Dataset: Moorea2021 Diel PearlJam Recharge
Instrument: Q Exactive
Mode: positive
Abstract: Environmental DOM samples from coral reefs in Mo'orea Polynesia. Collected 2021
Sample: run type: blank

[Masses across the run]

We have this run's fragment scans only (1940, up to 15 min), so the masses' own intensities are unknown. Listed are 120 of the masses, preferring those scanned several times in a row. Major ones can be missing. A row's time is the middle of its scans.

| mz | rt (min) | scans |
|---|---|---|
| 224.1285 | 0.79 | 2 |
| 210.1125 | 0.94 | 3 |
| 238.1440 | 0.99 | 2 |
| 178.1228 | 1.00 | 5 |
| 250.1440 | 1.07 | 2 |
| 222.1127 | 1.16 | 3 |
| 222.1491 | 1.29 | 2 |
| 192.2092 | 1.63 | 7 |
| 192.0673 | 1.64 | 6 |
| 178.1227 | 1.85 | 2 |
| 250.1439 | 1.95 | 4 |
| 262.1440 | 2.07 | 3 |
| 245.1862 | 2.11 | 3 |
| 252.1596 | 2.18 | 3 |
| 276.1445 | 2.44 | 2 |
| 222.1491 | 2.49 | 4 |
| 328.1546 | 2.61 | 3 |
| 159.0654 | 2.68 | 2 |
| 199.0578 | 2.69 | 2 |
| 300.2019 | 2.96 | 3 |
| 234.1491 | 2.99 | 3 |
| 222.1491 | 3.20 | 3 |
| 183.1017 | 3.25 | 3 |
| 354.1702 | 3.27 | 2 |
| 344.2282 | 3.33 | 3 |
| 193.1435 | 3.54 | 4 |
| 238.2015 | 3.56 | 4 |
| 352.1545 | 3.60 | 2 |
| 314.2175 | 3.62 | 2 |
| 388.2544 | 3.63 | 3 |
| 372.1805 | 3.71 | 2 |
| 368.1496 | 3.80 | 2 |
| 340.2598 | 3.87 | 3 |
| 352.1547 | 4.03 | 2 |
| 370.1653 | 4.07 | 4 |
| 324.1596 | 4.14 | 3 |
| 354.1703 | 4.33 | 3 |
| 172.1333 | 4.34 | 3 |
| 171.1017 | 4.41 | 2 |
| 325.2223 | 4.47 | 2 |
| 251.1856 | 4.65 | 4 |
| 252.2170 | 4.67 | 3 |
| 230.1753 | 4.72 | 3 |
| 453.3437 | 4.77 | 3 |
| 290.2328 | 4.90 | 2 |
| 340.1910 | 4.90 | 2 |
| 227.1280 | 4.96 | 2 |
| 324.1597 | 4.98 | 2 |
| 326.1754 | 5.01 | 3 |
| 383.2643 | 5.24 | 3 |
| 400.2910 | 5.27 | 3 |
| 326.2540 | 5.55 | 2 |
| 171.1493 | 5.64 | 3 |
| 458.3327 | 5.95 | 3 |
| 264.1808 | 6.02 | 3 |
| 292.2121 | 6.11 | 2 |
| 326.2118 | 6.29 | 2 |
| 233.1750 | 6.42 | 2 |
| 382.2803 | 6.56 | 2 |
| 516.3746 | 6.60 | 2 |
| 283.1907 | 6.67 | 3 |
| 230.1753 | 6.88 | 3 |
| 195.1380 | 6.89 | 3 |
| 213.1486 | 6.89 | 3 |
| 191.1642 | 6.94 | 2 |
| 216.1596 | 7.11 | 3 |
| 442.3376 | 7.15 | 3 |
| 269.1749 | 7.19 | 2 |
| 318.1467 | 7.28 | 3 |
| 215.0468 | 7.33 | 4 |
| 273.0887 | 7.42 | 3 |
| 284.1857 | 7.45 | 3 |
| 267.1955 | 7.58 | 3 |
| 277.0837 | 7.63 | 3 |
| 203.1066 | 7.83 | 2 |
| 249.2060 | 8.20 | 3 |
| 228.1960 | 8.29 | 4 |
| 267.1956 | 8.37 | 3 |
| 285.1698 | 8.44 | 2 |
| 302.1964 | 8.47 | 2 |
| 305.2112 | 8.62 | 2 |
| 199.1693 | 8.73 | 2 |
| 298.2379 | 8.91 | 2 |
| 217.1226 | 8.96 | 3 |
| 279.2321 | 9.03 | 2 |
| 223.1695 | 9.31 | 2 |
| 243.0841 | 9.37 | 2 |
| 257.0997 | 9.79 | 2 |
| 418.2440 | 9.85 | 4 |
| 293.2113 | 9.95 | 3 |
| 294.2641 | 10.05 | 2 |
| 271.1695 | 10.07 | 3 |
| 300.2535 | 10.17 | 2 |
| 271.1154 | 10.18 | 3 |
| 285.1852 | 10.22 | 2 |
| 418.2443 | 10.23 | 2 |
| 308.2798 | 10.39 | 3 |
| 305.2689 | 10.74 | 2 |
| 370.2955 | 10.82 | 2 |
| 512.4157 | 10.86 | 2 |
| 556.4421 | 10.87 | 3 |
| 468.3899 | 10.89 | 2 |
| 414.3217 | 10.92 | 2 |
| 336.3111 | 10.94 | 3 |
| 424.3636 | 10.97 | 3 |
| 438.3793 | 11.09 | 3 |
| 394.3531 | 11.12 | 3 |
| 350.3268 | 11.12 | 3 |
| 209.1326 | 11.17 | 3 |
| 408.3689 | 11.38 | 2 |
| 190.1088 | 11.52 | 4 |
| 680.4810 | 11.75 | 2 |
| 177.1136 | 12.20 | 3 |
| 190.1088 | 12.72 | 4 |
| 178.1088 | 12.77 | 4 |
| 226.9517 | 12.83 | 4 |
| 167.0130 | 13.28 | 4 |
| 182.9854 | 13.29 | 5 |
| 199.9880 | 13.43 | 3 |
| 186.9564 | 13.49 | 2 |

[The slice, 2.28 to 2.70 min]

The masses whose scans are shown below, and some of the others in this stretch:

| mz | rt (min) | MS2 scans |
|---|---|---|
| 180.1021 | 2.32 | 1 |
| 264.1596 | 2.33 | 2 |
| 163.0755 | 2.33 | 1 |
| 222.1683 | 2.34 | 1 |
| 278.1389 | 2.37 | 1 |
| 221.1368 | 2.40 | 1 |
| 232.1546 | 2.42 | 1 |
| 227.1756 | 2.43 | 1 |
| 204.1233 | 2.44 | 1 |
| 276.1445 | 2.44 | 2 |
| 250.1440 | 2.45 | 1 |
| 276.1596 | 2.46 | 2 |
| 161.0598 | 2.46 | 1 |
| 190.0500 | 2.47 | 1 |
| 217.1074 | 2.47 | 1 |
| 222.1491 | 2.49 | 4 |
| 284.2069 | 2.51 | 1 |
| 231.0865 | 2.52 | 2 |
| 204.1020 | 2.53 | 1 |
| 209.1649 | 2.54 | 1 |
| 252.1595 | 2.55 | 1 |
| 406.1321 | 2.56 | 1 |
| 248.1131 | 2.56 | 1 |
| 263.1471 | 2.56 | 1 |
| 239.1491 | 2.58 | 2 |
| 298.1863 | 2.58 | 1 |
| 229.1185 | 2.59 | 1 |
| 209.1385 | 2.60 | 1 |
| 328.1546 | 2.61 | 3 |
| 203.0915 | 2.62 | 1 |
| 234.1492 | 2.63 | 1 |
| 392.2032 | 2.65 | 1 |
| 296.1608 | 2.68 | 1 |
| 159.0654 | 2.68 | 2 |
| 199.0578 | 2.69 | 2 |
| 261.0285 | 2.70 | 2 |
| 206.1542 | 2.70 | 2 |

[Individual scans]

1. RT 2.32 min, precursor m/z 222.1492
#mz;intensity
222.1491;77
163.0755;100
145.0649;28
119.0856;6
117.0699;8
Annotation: The ion is C13H20NO2+.
Assigned peaks:
- 117.0699 = C9H9+
- 119.0856 = C9H11+
- 145.0649 = C10H9O+
- 163.0755 = C10H11O2+
- 222.1491 = C13H20NO2+ (precursor)

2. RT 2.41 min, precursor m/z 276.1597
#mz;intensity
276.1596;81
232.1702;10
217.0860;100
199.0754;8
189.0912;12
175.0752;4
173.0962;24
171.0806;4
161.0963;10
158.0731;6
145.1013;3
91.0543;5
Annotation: The ion is C16H22NO3+.
Assigned peaks:
- 91.0543 = C7H7+
- 161.0963 = C11H13O+
- 171.0806 = C12H11O+
- 173.0962 = C12H13O+
- 175.0752 = C11H11O2+
- 189.0912 = C12H13O2+
- 199.0754 = C13H11O2+
- 217.0860 = C13H13O3+
- 232.1702 = C15H22NO+
- 276.1596 = C16H22NO3+ (precursor)

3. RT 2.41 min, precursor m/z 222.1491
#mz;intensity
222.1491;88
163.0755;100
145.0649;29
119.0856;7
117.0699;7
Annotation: The ion is C13H20NO2+.
Assigned peaks:
- 117.0699 = C9H9+
- 119.0856 = C9H11+
- 145.0649 = C10H9O+
- 163.0755 = C10H11O2+
- 222.1491 = C13H20NO2+ (precursor)

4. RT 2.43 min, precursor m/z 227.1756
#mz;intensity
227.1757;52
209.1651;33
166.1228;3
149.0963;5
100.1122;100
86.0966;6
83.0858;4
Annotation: The ion is C12H23N2O2+.
Assigned peaks:
- 86.0966 = C5H12N+
- 100.1122 = C6H14N+
- 149.0963 = C10H13O+
- 209.1651 = C12H21N2O+
- 227.1757 = C12H23N2O2+ (precursor)

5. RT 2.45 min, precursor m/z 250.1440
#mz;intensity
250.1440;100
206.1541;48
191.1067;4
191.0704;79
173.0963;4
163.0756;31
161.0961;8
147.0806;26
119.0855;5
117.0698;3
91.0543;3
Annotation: The ion is C14H20NO3+.
Assigned peaks:
- 119.0855 = C9H11+
- 147.0806 = C10H11O+
- 161.0961 = C11H13O+
- 163.0756 = C10H11O2+
- 173.0963 = C12H13O+
- 191.0704 = C11H11O3+
- 191.1067 = C12H15O2+
- 206.1541 = C13H20NO+
- 250.1440 = C14H20NO3+ (precursor)

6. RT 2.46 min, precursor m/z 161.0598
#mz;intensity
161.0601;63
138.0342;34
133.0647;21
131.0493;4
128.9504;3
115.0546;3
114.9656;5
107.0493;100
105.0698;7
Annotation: C10H9O2+; most likely C10H8O2 as [M+H]+. No structure assigned.
Assigned peaks:
- 105.0698 = C8H9+
- 107.0493 = C7H7O+
- 133.0647 = C9H9O+
- 161.0601 = C10H9O2+ (precursor)

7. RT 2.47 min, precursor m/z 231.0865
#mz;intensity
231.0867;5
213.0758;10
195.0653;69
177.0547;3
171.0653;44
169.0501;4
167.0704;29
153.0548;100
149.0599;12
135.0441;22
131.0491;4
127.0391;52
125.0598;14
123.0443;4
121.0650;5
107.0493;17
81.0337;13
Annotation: The ion is C10H15O6+.
Assigned peaks:
- 81.0337 = C5H5O+
- 107.0493 = C7H7O+
- 121.0650 = C8H9O+
- 123.0443 = C7H7O2+
- 125.0598 = C7H9O2+
- 127.0391 = C6H7O3+
- 135.0441 = C8H7O2+
- 149.0599 = C9H9O2+
- 153.0548 = C8H9O3+
- 167.0704 = C9H11O3+
- 171.0653 = C8H11O4+
- 195.0653 = C10H11O4+
- 213.0758 = C10H13O5+
- 231.0867 = C10H15O6+ (precursor)

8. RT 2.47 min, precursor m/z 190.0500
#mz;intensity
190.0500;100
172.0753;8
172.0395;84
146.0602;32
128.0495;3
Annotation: C10H8NO3+; most likely C10H7NO3 as [M+H]+. No structure assigned.
Chance of each structure for C10H7NO3 [M+H]+:
- O=C(O)c1c[nH]c(=O)c2ccccc12 0.32
- O=C(O)c1ccc(O)c2ncccc12 0.06
- O=C(O)c1cc2ccccc2[nH]c1=O 0.05
- 4-oxo-1H-quinoline-3-carboxylic acid, O=C(O)c1cnc2ccccc2c1O 0.04
- none of these 0.53
Assigned peaks:
- 146.0602 = C9H8NO+
- 172.0395 = C10H6NO2+
- 190.0500 = C10H8NO3+ (precursor)

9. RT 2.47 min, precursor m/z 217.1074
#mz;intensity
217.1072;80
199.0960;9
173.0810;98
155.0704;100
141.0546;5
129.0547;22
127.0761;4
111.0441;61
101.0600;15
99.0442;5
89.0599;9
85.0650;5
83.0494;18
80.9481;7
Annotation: The ion is C10H17O5+.
Assigned peaks:
- 83.0494 = C5H7O+
- 85.0650 = C5H9O+
- 89.0599 = C4H9O2+
- 99.0442 = C5H7O2+
- 101.0600 = C5H9O2+
- 111.0441 = C6H7O2+
- 129.0547 = C6H9O3+
- 141.0546 = C7H9O3+
- 155.0704 = C8H11O3+
- 173.0810 = C8H13O4+
- 199.0960 = C10H15O4+
- 217.1072 = C10H17O5+ (precursor)

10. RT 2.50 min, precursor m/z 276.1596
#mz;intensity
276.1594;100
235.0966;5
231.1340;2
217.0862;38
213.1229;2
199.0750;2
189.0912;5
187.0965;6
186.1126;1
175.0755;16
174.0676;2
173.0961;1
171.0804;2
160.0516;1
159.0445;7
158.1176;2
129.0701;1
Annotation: The ion is C16H22NO3+.
Assigned peaks:
- 158.1176 = C8H16NO2+
- 159.0445 = C10H7O2+
- 171.0804 = C12H11O+
- 175.0755 = C11H11O2+
- 189.0912 = C12H13O2+
- 199.0750 = C13H11O2+
- 217.0862 = C13H13O3+
- 276.1594 = C16H22NO3+ (precursor)

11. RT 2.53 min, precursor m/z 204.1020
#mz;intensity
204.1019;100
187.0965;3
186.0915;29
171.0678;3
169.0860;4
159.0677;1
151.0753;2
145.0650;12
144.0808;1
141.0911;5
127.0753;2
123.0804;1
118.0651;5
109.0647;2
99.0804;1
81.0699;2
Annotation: C12H14NO2+; most likely C12H13NO2 as [M+H]+. No structure assigned.
Chance of each structure for C12H13NO2 [M+H]+:
- 3-[(phenylamino)methylidene]pentane-2,4-dione, CC(=O)C(=CNc1ccccc1)C(C)=O 0.24
- none of these 0.76
Assigned peaks:
- 81.0699 = C6H9+
- 99.0804 = C6H11O+
- 109.0647 = C7H9O+
- 118.0651 = C8H8N+
- 127.0753 = C7H11O2+
- 145.0650 = C10H9O+
- 151.0753 = C9H11O2+
- 186.0915 = C12H12NO+
- 204.1019 = C12H14NO2+ (precursor)

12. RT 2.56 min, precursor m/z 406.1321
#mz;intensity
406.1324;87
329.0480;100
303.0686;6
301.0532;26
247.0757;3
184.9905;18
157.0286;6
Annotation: Formula candidates: C23H21ClN3O2+, score 0.61; C20H24NO6S+, score 0.38. Top candidate: [M+H]+ of C23H20ClN3O2. Assuming C23H21ClN3O2+: assigned ions: 329.0480 C20H10ClN2O+, 303.0686 C19H12ClN2+, 301.0532 C19H10ClN2+.

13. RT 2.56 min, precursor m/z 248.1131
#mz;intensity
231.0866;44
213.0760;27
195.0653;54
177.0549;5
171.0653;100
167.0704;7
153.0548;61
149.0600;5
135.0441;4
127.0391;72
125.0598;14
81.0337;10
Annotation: C10H18NO6+; most likely C10H14O6 as [M+NH4]+. No structure assigned.
Assigned peaks:
- 81.0337 = C5H5O+
- 125.0598 = C7H9O2+
- 127.0391 = C6H7O3+
- 149.0600 = C9H9O2+
- 153.0548 = C8H9O3+
- 167.0704 = C9H11O3+
- 171.0653 = C8H11O4+
- 177.0549 = C10H9O3+
- 195.0653 = C10H11O4+
- 213.0760 = C10H13O5+
- 231.0866 = C10H15O6+

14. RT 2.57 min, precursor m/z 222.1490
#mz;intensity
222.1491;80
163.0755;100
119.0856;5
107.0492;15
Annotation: The ion is C13H20NO2+.
Assigned peaks:
- 107.0492 = C7H7O+
- 119.0856 = C9H11+
- 163.0755 = C10H11O2+
- 222.1491 = C13H20NO2+ (precursor)

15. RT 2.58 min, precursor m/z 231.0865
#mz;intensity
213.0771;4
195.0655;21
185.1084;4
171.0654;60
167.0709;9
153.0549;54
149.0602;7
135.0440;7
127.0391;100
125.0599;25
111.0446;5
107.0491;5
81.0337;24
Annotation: Appears at about the same time as scan 13, and together they fit one molecule, C10H14O6, as [M+NH4]+ there and [M+H]+ here. The ion is then C10H15O6+.
Assigned peaks:
- 81.0337 = C5H5O+
- 107.0491 = C7H7O+
- 111.0446 = C6H7O2+
- 125.0599 = C7H9O2+
- 127.0391 = C6H7O3+
- 135.0440 = C8H7O2+
- 149.0602 = C9H9O2+
- 153.0549 = C8H9O3+
- 167.0709 = C9H11O3+
- 171.0654 = C8H11O4+
- 195.0655 = C10H11O4+

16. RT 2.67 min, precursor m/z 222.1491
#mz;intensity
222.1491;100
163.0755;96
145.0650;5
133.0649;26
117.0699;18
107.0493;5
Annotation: The ion is C13H20NO2+.
Assigned peaks:
- 107.0493 = C7H7O+
- 117.0699 = C9H9+
- 133.0649 = C9H9O+
- 145.0650 = C10H9O+
- 163.0755 = C10H11O2+
- 222.1491 = C13H20NO2+ (precursor)

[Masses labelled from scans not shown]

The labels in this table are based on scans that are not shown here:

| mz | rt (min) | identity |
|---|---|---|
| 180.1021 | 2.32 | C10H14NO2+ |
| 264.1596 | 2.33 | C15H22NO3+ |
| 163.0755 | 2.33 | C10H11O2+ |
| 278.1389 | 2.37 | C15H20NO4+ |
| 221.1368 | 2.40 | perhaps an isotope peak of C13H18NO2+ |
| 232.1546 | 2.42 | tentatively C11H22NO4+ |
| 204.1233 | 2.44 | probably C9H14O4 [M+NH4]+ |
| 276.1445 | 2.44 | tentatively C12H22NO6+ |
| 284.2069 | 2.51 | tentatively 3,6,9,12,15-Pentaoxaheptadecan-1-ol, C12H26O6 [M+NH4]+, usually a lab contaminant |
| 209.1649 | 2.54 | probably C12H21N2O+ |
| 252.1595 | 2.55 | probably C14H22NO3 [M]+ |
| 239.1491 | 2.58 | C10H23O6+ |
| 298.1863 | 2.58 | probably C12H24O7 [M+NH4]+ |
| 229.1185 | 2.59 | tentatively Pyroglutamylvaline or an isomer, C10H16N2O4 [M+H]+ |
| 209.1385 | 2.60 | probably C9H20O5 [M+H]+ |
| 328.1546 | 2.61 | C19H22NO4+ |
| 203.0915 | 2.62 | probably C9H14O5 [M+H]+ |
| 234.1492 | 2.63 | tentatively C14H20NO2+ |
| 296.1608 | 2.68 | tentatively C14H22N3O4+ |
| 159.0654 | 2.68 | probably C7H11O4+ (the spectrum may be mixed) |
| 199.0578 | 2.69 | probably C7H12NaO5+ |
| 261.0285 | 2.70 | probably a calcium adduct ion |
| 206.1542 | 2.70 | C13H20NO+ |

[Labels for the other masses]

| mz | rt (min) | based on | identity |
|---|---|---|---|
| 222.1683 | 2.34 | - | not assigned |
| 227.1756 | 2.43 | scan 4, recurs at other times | C12H23N2O2+ (perhaps background, or a peak's tail) |
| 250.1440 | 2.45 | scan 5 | C14H20NO3+ |
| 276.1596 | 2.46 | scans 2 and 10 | C16H22NO3+ |
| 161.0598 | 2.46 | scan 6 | probably C10H8O2 [M+H]+ |
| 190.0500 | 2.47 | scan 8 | probably C10H7NO3 [M+H]+ |
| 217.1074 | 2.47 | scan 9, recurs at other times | C10H17O5+ (perhaps background, or a peak's tail) |
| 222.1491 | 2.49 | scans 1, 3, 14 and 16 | C13H20NO2+ |
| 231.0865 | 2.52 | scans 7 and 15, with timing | probably [M+H]+ of the molecule that gives 248.1131 (C10H14O6) |
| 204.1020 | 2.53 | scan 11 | probably C12H13NO2 [M+H]+ |
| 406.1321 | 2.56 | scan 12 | not assigned |
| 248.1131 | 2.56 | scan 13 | probably C10H14O6 [M+NH4]+ |
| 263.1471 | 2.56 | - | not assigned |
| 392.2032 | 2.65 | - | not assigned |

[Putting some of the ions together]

- At 2.56 min, 2 masses probably come from one molecule, C10H14O6: 248.1131 [M+NH4]+ and 231.0865 [M+H]+.